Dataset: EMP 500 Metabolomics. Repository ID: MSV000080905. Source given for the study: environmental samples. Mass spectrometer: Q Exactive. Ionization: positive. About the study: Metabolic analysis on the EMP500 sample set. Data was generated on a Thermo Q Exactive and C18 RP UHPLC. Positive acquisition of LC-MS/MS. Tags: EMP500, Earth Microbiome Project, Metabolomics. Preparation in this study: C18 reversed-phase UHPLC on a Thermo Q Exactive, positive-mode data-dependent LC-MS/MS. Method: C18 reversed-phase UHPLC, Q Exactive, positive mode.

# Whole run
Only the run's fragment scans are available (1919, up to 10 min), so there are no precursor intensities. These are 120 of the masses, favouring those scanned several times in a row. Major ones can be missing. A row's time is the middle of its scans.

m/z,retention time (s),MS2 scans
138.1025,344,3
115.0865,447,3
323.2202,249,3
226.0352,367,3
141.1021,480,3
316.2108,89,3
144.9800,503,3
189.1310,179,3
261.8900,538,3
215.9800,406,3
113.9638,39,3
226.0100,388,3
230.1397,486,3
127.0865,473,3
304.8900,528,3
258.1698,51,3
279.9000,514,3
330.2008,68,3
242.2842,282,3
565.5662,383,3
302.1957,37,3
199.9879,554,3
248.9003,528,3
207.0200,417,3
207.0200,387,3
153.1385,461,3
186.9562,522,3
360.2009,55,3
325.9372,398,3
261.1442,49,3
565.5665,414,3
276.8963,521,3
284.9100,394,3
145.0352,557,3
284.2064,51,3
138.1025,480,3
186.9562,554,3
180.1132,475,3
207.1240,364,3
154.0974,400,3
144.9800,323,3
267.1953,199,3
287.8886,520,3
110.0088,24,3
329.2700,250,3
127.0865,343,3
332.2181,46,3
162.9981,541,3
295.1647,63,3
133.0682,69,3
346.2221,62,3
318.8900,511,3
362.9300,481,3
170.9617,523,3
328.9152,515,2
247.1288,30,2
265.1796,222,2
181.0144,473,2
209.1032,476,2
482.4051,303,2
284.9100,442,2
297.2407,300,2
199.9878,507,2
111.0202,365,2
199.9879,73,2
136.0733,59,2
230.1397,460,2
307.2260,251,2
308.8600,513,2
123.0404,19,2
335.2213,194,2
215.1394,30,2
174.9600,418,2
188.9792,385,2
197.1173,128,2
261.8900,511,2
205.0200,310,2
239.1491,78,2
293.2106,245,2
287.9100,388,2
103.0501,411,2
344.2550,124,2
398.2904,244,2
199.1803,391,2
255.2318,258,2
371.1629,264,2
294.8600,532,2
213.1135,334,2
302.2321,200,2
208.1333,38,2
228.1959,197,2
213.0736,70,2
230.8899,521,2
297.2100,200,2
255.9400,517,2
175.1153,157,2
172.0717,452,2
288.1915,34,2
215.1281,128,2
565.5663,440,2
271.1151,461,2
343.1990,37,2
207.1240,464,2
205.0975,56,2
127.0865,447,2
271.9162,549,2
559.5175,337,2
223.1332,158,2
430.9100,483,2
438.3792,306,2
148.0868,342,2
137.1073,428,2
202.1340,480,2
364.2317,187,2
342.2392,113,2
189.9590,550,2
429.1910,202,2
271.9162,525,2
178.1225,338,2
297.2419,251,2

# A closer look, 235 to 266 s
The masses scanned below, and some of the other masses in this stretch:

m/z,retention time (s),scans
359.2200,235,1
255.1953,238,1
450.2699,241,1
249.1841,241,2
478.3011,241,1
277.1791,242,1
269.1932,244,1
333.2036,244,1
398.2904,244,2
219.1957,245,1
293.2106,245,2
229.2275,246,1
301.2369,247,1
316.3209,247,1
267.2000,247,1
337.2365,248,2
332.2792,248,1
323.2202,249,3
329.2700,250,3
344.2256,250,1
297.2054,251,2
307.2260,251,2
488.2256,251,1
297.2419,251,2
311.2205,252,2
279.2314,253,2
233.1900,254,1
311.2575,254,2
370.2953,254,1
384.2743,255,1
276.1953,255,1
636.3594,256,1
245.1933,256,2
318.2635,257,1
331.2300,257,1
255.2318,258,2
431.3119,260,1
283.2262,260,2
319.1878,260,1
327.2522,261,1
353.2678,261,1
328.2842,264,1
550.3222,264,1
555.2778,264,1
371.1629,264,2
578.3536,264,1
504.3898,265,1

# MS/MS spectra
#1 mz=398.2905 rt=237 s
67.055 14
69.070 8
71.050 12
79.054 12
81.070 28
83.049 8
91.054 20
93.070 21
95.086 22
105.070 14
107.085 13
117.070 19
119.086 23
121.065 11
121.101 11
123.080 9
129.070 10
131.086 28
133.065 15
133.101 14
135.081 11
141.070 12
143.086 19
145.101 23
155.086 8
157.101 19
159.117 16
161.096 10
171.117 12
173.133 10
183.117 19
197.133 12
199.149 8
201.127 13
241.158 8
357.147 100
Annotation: C22H40NO5+; most likely C22H36O5 as [M+NH4]+. No structure assigned. Confidence 0.94.
Peak assignments: m/z 67.055 C5H7+; m/z 69.070 C5H9+; m/z 71.050 C4H7O+; m/z 79.054 C6H7+; m/z 81.070 C6H9+; m/z 83.049 C5H7O+; m/z 91.054 C7H7+; m/z 93.070 C7H9+; m/z 95.086 C7H11+; m/z 105.070 C8H9+; m/z 107.085 C8H11+; m/z 117.070 C9H9+; m/z 119.086 C9H11+; m/z 121.065 C8H9O+; m/z 121.101 C9H13+; m/z 123.080 C8H11O+; m/z 129.070 C10H9+; m/z 131.086 C10H11+; m/z 133.065 C9H9O+; m/z 133.101 C10H13+; m/z 135.081 C9H11O+; m/z 141.070 C11H9+; m/z 143.086 C11H11+; m/z 145.101 C11H13+; m/z 155.086 C12H11+; m/z 157.101 C12H13+; m/z 159.117 C12H15+; m/z 161.096 C11H13O+; m/z 171.117 C13H15+; m/z 173.133 C13H17+; m/z 183.117 C14H15+; m/z 197.133 C15H17+; m/z 199.149 C15H19+; m/z 201.127 C14H17O+

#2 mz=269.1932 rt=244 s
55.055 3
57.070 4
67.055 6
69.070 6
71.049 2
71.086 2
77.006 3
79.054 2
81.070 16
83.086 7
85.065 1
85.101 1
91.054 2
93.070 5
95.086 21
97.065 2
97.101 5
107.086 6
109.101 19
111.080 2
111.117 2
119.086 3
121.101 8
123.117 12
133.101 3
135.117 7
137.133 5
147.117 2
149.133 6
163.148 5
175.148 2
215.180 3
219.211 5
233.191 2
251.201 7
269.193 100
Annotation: Small ions: 163.148 C12H19+, 149.133 C11H17+, 137.133 C10H17+, 135.117 C10H15+, 123.117 C9H15+, 121.101 C9H13+, 111.117 C8H15+, 109.101 C8H13+, 107.086 C8H11+, 97.101 C7H13+, 95.086 C7H11+, 93.070 C7H9+, 85.101 C6H13+, 83.086 C6H11+, 81.070 C6H9+, 79.054 C6H7+, 71.086 C5H11+, 69.070 C5H9+, 67.055 C5H7+, 57.070 C4H9+, 55.055 C4H7+. Candidate ion formulas, none certain: C16H29OS+ 0.35.

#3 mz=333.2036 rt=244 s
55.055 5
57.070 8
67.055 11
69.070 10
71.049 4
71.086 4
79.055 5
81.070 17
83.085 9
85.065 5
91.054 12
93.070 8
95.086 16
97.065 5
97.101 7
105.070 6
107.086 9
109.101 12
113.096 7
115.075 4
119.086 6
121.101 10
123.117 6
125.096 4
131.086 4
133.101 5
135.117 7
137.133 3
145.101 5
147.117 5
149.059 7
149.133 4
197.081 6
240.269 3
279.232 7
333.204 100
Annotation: C18H30NaO4+; most likely C18H30O4 as [M+Na]+. No structure assigned. Confidence 0.76.
Peak assignments: m/z 55.055 C4H7+; m/z 57.070 C4H9+; m/z 67.055 C5H7+; m/z 69.070 C5H9+; m/z 71.049 C4H7O+; m/z 71.086 C5H11+; m/z 79.055 C6H7+; m/z 81.070 C6H9+; m/z 83.085 C6H11+; m/z 85.065 C5H9O+; m/z 91.054 C7H7+; m/z 93.070 C7H9+; m/z 95.086 C7H11+; m/z 97.065 C6H9O+; m/z 97.101 C7H13+; m/z 105.070 C8H9+; m/z 107.086 C8H11+; m/z 109.101 C8H13+; m/z 113.096 C7H13O+; m/z 115.075 C6H11O2+; m/z 119.086 C9H11+; m/z 121.101 C9H13+; m/z 123.117 C9H15+; m/z 125.096 C8H13O+; m/z 131.086 C10H11+; m/z 133.101 C10H13+; m/z 135.117 C10H15+ loss of C8H15NaO4; m/z 137.133 C10H17+ loss of C8H13NaO4; m/z 145.101 C11H13+; m/z 147.117 C11H15+ loss of C7H15NaO4; m/z 149.059 C9H9O2+; m/z 149.133 C11H17+ loss of C7H13NaO4; m/z 197.081 C10H13O4+ loss of C8H17Na; m/z 333.204 C18H30NaO4+ precursor

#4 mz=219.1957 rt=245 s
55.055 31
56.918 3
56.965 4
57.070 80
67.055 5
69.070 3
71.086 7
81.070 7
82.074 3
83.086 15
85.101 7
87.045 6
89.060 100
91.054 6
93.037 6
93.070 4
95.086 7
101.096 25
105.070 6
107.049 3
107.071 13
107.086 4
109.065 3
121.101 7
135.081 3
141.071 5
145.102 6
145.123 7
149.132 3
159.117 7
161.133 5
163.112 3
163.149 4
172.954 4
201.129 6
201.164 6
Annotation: C12H27O3+; most likely C12H26O3 as [M+H]+. No structure assigned. Confidence 0.96.
Peak assignments: m/z 55.055 C4H7+; m/z 57.070 C4H9+ loss of C8H18O3; m/z 67.055 C5H7+; m/z 71.086 C5H11+ loss of C7H16O3; m/z 81.070 C6H9+; m/z 83.086 C6H11+; m/z 85.101 C6H13+ loss of C6H14O3; m/z 87.045 C4H7O2+; m/z 93.070 C7H9+; m/z 95.086 C7H11+; m/z 101.096 C6H13O+ loss of C6H14O2; m/z 107.071 C4H11O3+ loss of C8H16; m/z 121.101 C9H13+; m/z 145.123 C8H17O2+ loss of C4H10O
Chance of each structure for C12H26O3 [M+H]+: 1-[2-(2-butoxyethoxy)ethoxy]butane, CCCCOCCOCCOCCCC (48%); not listed (52%)

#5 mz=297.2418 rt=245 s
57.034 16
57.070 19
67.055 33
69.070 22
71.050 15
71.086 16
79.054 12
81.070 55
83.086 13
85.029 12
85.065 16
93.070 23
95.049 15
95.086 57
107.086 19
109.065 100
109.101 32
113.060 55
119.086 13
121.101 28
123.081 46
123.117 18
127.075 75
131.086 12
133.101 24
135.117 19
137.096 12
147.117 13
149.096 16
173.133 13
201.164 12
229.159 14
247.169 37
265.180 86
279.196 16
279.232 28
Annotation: Tentatively the lipid FA 18:2;O (C18H32O3, [M+H]+). This scan alone may not settle the call. Confidence 0.51.
Peak assignments: m/z 57.034 C3H5O+; m/z 57.070 C4H9+; m/z 67.055 C5H7+; m/z 69.070 C5H9+; m/z 71.050 C4H7O+; m/z 71.086 C5H11+; m/z 79.054 C6H7+; m/z 81.070 C6H9+; m/z 83.086 C6H11+; m/z 85.029 C4H5O2+; m/z 85.065 C5H9O+; m/z 93.070 C7H9+; m/z 95.049 C6H7O+; m/z 95.086 C7H11+; m/z 107.086 C8H11+ loss of C10H22O3; m/z 109.065 C7H9O+ loss of C11H24O2; m/z 109.101 C8H13+ loss of C10H20O3; m/z 113.060 C6H9O2+ loss of C12H24O; m/z 119.086 C9H11+; m/z 121.101 C9H13+ loss of C9H20O3; m/z 123.081 C8H11O+ loss of C10H22O2; m/z 123.117 C9H15+ loss of C9H18O3; m/z 127.075 C7H11O2+ loss of C11H22O; m/z 131.086 C10H11+; m/z 133.101 C10H13+; m/z 135.117 C10H15+ loss of C8H18O3; m/z 137.096 C9H13O+ loss of C9H20O2; m/z 147.117 C11H15+; m/z 149.096 C10H13O+; m/z 201.164 C15H21+; m/z 279.232 C18H31O2+ loss of H2O

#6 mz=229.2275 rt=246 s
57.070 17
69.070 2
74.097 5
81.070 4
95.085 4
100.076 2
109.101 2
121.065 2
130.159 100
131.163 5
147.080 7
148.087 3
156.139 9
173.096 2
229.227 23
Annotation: C13H29N2O+; most likely C13H28N2O as [M+H]+. No structure assigned. Confidence 0.97.
Peak assignments: m/z 57.070 C4H9+ loss of C9H20N2O; m/z 74.097 C4H12N+ loss of C9H17NO; m/z 130.159 C8H20N+ loss of C5H9NO; m/z 156.139 C9H18NO+ loss of C4H11N; m/z 229.227 C13H29N2O+ precursor
Chance of each structure for C13H28N2O [M+H]+: 1,1,3-tributylurea, CCCCNC(=O)N(CCCC)CCCC (28%); not listed (72%)

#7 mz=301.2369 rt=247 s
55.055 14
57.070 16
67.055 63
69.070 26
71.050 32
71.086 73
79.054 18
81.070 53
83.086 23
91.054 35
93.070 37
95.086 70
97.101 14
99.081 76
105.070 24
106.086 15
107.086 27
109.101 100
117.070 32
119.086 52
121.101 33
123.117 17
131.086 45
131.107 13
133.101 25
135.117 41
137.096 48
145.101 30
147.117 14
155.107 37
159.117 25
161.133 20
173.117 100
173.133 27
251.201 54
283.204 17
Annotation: C17H33O4+; most likely C17H32O4 as [M+H]+. No structure assigned. Confidence 0.85.
Peak assignments: m/z 55.055 C4H7+; m/z 57.070 C4H9+; m/z 67.055 C5H7+; m/z 69.070 C5H9+; m/z 71.050 C4H7O+; m/z 71.086 C5H11+; m/z 79.054 C6H7+; m/z 81.070 C6H9+; m/z 83.086 C6H11+; m/z 91.054 C7H7+; m/z 93.070 C7H9+; m/z 95.086 C7H11+; m/z 97.101 C7H13+; m/z 99.081 C6H11O+; m/z 105.070 C8H9+; m/z 107.086 C8H11+; m/z 109.101 C8H13+ loss of C9H20O4; m/z 117.070 C9H9+; m/z 119.086 C9H11+; m/z 121.101 C9H13+; m/z 123.117 C9H15+ loss of C8H18O4; m/z 131.086 C10H11+; m/z 131.107 C7H15O2+ loss of C10H18O2; m/z 133.101 C10H13+; m/z 135.117 C10H15+; m/z 137.096 C9H13O+; m/z 145.101 C11H13+; m/z 147.117 C11H15+; m/z 155.107 C9H15O2+ loss of C8H18O2; m/z 159.117 C12H15+; m/z 161.133 C12H17+; m/z 173.117 C9H17O3+ loss of C8H16O; m/z 251.201 C16H27O2+

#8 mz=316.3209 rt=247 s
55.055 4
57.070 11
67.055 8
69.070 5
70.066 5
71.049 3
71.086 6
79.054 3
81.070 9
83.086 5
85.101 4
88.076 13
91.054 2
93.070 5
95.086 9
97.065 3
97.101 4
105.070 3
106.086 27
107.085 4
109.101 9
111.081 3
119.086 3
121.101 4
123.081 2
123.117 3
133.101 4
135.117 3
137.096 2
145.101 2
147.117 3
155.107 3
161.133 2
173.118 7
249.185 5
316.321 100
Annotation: Tentative composition C19H42NO2+. This scan alone may not settle the call. Confidence 0.67.
Peak assignments: m/z 55.055 C4H7+; m/z 57.070 C4H9+; m/z 67.055 C5H7+; m/z 69.070 C5H9+; m/z 71.049 C4H7O+; m/z 71.086 C5H11+; m/z 79.054 C6H7+; m/z 81.070 C6H9+; m/z 83.086 C6H11+; m/z 85.101 C6H13+; m/z 93.070 C7H9+; m/z 95.086 C7H11+; m/z 97.065 C6H9O+; m/z 97.101 C7H13+; m/z 107.085 C8H11+; m/z 109.101 C8H13+; m/z 111.081 C7H11O+; m/z 121.101 C9H13+; m/z 123.117 C9H15+; m/z 135.117 C10H15+; m/z 316.321 C19H42NO2+ precursor

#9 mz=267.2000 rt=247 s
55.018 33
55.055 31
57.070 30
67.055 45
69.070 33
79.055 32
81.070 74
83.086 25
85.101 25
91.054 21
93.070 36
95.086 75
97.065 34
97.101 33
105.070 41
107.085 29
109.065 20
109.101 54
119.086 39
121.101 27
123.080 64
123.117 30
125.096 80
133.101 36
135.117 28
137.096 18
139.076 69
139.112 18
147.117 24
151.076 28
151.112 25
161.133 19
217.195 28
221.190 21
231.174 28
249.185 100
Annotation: Small ions: 67.055 C5H7+, 57.070 C4H9+, 55.055 C4H7+, 55.018 C3H3O+.

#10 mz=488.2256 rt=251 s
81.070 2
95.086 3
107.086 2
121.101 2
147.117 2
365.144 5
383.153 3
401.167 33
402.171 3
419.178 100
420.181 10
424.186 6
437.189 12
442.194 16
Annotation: Candidate ion formulas, none certain: C19H39NO11P+ 0.10.

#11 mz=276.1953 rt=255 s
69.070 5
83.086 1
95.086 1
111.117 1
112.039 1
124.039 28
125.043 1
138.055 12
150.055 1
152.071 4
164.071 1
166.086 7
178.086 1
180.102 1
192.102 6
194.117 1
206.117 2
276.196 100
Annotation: C17H26NO2+; most likely C17H25NO2 as [M+H]+. No structure assigned. Confidence 0.92.
Peak assignments: m/z 69.070 C5H9+; m/z 124.039 C6H6NO2+ loss of C11H20; m/z 138.055 C7H8NO2+ loss of C10H18; m/z 152.071 C8H10NO2+ loss of C9H16; m/z 164.071 C9H10NO2+ loss of C8H16; m/z 166.086 C9H12NO2+ loss of C8H14; m/z 180.102 C10H14NO2+ loss of C7H12; m/z 192.102 C11H14NO2+ loss of C6H12; m/z 206.117 C12H16NO2+ loss of C5H10; m/z 276.196 C17H26NO2+ precursor
Chance of each structure for C17H25NO2 [M+H]+: CCC1Oc2cc[nH]c(=O)c2C2C(C)CC(C)CC12C (20%); CC1CC(C)C2c3c(ccn(O)c3=O)CC(C)C2(C)C1 (9%); not listed (71%)

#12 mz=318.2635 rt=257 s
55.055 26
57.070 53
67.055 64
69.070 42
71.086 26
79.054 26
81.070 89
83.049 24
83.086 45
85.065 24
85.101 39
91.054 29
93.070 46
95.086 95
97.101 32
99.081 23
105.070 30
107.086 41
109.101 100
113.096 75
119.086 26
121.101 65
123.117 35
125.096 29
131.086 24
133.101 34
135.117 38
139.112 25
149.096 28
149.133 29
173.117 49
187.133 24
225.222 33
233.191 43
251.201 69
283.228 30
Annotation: C17H36NO4+; most likely C17H32O4 as [M+NH4]+. No structure assigned. Confidence 0.98.
Peak assignments: m/z 55.055 C4H7+; m/z 57.070 C4H9+; m/z 67.055 C5H7+; m/z 69.070 C5H9+; m/z 71.086 C5H11+; m/z 79.054 C6H7+; m/z 81.070 C6H9+; m/z 83.049 C5H7O+; m/z 83.086 C6H11+; m/z 85.065 C5H9O+; m/z 85.101 C6H13+; m/z 91.054 C7H7+; m/z 93.070 C7H9+; m/z 95.086 C7H11+; m/z 97.101 C7H13+; m/z 99.081 C6H11O+; m/z 105.070 C8H9+; m/z 107.086 C8H11+; m/z 109.101 C8H13+; m/z 113.096 C7H13O+; m/z 119.086 C9H11+; m/z 121.101 C9H13+; m/z 123.117 C9H15+; m/z 125.096 C8H13O+; m/z 131.086 C10H11+; m/z 133.101 C10H13+; m/z 135.117 C10H15+; m/z 139.112 C9H15O+; m/z 149.096 C10H13O+; m/z 149.133 C11H17+; m/z 173.117 C9H17O3+ loss of C8H19NO; m/z 187.133 C10H19O3+ loss of C7H17NO; m/z 225.222 C15H29O+ loss of C2H7NO3; m/z 233.191 C16H25O+; m/z 251.201 C16H27O2+; m/z 283.228 C17H31O3+ loss of H2O + NH3

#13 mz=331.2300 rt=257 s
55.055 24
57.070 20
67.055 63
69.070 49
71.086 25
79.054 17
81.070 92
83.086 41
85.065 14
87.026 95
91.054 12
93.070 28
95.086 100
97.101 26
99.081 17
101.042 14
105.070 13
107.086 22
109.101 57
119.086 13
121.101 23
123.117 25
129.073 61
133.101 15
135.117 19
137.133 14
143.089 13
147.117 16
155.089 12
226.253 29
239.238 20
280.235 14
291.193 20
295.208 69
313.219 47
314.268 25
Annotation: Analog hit: FA 18:1;O2 | [M+H]+ | delta +15.9772 | +S -O. That gives C18H34O3S ([M+H]+). The scaffold is a hypothesis.
Peak assignments: m/z 55.055 C4H7+; m/z 57.070 C4H9+; m/z 67.055 C5H7+; m/z 69.070 C5H9+; m/z 71.086 C5H11+; m/z 79.054 C6H7+; m/z 81.070 C6H9+; m/z 83.086 C6H11+; m/z 85.065 C5H9O+; m/z 87.026 C4H7S+; m/z 91.054 C7H7+; m/z 93.070 C7H9+; m/z 95.086 C7H11+; m/z 97.101 C7H13+; m/z 101.042 C5H9S+; m/z 105.070 C8H9+; m/z 107.086 C8H11+; m/z 109.101 C8H13+; m/z 119.086 C9H11+; m/z 121.101 C9H13+; m/z 123.117 C9H15+; m/z 135.117 C10H15+; m/z 137.133 C10H17+ loss of C8H18O3S; m/z 147.117 C11H15+; m/z 155.089 C9H15S+ loss of C9H20O3; m/z 295.208 C18H31OS+ loss of 2 H2O

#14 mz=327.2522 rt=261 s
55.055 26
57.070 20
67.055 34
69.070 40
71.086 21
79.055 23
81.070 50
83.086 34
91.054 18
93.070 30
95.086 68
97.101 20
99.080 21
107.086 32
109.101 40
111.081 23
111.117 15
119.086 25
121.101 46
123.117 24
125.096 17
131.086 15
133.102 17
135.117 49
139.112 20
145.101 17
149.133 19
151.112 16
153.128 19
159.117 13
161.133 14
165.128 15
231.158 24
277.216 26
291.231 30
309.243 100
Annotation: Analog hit: FA 18:2;O | [M+H]+ | delta +30.0106 | +CH2O. So [M+H]+ of C19H34O4. The formula is firmer than the structure.
Peak assignments: m/z 55.055 C4H7+; m/z 57.070 C4H9+; m/z 67.055 C5H7+; m/z 69.070 C5H9+; m/z 71.086 C5H11+; m/z 79.055 C6H7+; m/z 81.070 C6H9+; m/z 83.086 C6H11+; m/z 91.054 C7H7+; m/z 93.070 C7H9+; m/z 95.086 C7H11+; m/z 97.101 C7H13+; m/z 99.080 C6H11O+; m/z 107.086 C8H11+; m/z 109.101 C8H13+; m/z 111.081 C7H11O+; m/z 111.117 C8H15+; m/z 119.086 C9H11+; m/z 121.101 C9H13+; m/z 123.117 C9H15+; m/z 125.096 C8H13O+; m/z 131.086 C10H11+; m/z 133.102 C10H13+; m/z 135.117 C10H15+ loss of C9H20O4; m/z 139.112 C9H15O+ loss of C10H20O3; m/z 145.101 C11H13+; m/z 149.133 C11H17+ loss of C8H18O4; m/z 151.112 C10H15O+ loss of C9H20O3; m/z 153.128 C10H17O+ loss of C9H18O3; m/z 159.117 C12H15+; m/z 161.133 C12H17+; m/z 165.128 C11H17O+ loss of C8H18O3; m/z 291.231 C19H31O2+ loss of 2 H2O; m/z 309.243 C19H33O3+ loss of H2O

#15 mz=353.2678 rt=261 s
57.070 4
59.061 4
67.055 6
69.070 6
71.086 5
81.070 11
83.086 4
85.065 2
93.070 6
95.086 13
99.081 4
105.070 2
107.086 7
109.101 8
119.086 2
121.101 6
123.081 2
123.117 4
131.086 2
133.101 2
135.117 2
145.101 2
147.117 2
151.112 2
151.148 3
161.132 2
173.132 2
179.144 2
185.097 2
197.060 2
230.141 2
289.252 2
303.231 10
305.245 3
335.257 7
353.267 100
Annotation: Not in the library, but it fragments like Isomuronic acid (CC(=O)CCCCCCCCCCCCCC1OC(=O)C(C)=C1C(=O)O) offset by -13.9793 = +H2 -O. Likely C21H36O4, observed as [M+H]+. Treat the relationship as a lead only.
Peak assignments: m/z 57.070 C4H9+; m/z 67.055 C5H7+; m/z 69.070 C5H9+; m/z 71.086 C5H11+; m/z 81.070 C6H9+; m/z 83.086 C6H11+; m/z 85.065 C5H9O+; m/z 93.070 C7H9+; m/z 95.086 C7H11+; m/z 105.070 C8H9+; m/z 107.086 C8H11+; m/z 109.101 C8H13+; m/z 119.086 C9H11+; m/z 121.101 C9H13+; m/z 123.081 C8H11O+; m/z 123.117 C9H15+; m/z 131.086 C10H11+; m/z 133.101 C10H13+; m/z 135.117 C10H15+; m/z 145.101 C11H13+; m/z 147.117 C11H15+; m/z 161.132 C12H17+ loss of C9H20O4; m/z 173.132 C13H17+; m/z 289.252 C20H33O+ loss of CH2O2 + H2O; m/z 303.231 C20H31O2+; m/z 335.257 C21H35O3+ loss of H2O; m/z 353.267 C21H37O4+ precursor

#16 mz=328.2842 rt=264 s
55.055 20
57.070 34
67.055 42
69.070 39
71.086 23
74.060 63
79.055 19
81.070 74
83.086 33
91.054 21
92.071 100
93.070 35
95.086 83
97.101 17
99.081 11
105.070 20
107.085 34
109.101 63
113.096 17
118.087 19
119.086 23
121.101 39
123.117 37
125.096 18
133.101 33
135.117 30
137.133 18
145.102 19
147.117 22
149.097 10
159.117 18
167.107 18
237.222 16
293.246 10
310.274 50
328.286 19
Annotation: Ion formula C19H38NO3+; adduct and structure open. Confidence 1.00.
Peak assignments: m/z 55.055 C4H7+; m/z 57.070 C4H9+; m/z 67.055 C5H7+; m/z 69.070 C5H9+; m/z 71.086 C5H11+; m/z 79.055 C6H7+; m/z 81.070 C6H9+; m/z 83.086 C6H11+; m/z 91.054 C7H7+; m/z 93.070 C7H9+; m/z 95.086 C7H11+; m/z 97.101 C7H13+; m/z 99.081 C6H11O+; m/z 105.070 C8H9+; m/z 107.085 C8H11+; m/z 109.101 C8H13+; m/z 113.096 C7H13O+; m/z 119.086 C9H11+; m/z 121.101 C9H13+; m/z 123.117 C9H15+; m/z 125.096 C8H13O+; m/z 133.101 C10H13+; m/z 135.117 C10H15+; m/z 137.133 C10H17+ loss of C9H21NO3; m/z 145.102 C11H13+; m/z 147.117 C11H15+; m/z 149.097 C10H13O+; m/z 159.117 C12H15+; m/z 167.107 C10H15O2+; m/z 237.222 C16H29O+ loss of C3H9NO2; m/z 293.246 C19H33O2+ loss of H2O + NH3; m/z 310.274 C19H36NO2+ loss of H2O; m/z 328.286 C19H38NO3+ precursor

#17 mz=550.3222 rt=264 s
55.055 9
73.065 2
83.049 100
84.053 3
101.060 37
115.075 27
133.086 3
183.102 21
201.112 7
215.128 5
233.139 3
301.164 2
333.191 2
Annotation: C26H48NO11+; most likely C26H44O11 as [M+NH4]+. No structure assigned. Confidence 0.98.
Peak assignments: m/z 55.055 C4H7+; m/z 83.049 C5H7O+; m/z 101.060 C5H9O2+; m/z 115.075 C6H11O2+; m/z 183.102 C10H15O3+; m/z 201.112 C10H17O4+; m/z 215.128 C11H19O4+

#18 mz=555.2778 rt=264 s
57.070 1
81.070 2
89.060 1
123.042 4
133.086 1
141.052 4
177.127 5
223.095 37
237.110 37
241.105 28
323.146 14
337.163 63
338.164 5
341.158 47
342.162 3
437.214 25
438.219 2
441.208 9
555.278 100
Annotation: Comes out with scan 17, and the two masses fit one molecule, C26H44O11, as [M+NH4]+ there and [M+Na]+ here. So this ion is probably C26H44NaO11+.
Peak assignments: m/z 123.042 C5H8NaO2+; m/z 141.052 C5H10NaO3+; m/z 177.127 C12H17O+; m/z 223.095 C10H16NaO4+; m/z 237.110 C11H18NaO4+; m/z 241.105 C10H18NaO5+; m/z 323.146 C15H24NaO6+; m/z 441.208 C20H34NaO9+ loss of C6H10O2; m/z 555.278 C26H44NaO11+ precursor

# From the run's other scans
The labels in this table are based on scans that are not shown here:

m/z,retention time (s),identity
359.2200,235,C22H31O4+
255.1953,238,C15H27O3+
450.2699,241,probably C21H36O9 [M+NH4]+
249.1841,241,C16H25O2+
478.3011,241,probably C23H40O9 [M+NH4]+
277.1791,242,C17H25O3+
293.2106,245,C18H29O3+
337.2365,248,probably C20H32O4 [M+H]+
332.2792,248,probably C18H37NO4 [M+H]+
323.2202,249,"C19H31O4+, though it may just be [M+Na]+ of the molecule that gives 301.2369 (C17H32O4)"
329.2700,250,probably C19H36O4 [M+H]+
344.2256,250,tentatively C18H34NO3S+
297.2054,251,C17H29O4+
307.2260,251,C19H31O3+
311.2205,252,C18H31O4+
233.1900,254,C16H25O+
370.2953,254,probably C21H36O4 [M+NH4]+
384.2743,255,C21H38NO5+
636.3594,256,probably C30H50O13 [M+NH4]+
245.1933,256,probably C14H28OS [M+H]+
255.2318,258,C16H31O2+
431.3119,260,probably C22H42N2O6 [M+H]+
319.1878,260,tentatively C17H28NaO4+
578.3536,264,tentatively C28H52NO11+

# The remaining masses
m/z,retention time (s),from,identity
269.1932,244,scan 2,unknown
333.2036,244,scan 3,probably C18H30O4 [M+Na]+
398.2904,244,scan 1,probably C22H36O5 [M+NH4]+
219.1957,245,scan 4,probably C12H26O3 [M+H]+
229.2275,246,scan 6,probably C13H28N2O [M+H]+
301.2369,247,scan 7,probably C17H32O4 [M+H]+
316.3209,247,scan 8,tentatively C19H42NO2+
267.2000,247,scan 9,unknown
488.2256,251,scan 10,unknown
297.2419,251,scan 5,"tentatively FA 18:2;O, C18H32O3 [M+H]+"
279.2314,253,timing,probably [M+H-H2O]+ of the molecule that gives 297.2419 (tentatively FA 18:2;O)
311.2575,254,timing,probably [M+H-H2O]+ of the molecule that gives 329.2700 (C19H36O4)
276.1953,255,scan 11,probably C17H25NO2 [M+H]+
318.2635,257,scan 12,probably C17H32O4 [M+NH4]+
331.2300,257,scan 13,probably C18H34O3S [M+H]+
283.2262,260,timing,probably [M+H-H2O]+ of the molecule that gives 318.2635 (C17H32O4)
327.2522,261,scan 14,probably C19H34O4 [M+H]+
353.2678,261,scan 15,probably C21H36O4 [M+H]+
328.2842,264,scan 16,C19H38NO3+
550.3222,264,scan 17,probably C26H44O11 [M+NH4]+
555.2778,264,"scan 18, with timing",probably [M+Na]+ of the molecule that gives 550.3222 (C26H44O11)
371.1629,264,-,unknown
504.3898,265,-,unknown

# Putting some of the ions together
- At 250 s, 2 masses probably come from one molecule, C19H36O4: 329.2700 [M+H]+ and 311.2575 [M+H-H2O]+.
- At 251 s, 2 masses probably come from one molecule, tentatively FA 18:2;O (C18H32O3): 297.2419 [M+H]+ and 279.2314 [M+H-H2O]+.
- At 257 s, 2 masses probably come from one molecule, C17H32O4: 318.2635 [M+NH4]+ and 283.2262 [M+H-H2O]+.
- At 264 s, 2 masses probably come from one molecule, C26H44O11: 550.3222 [M+NH4]+ and 555.2778 [M+Na]+.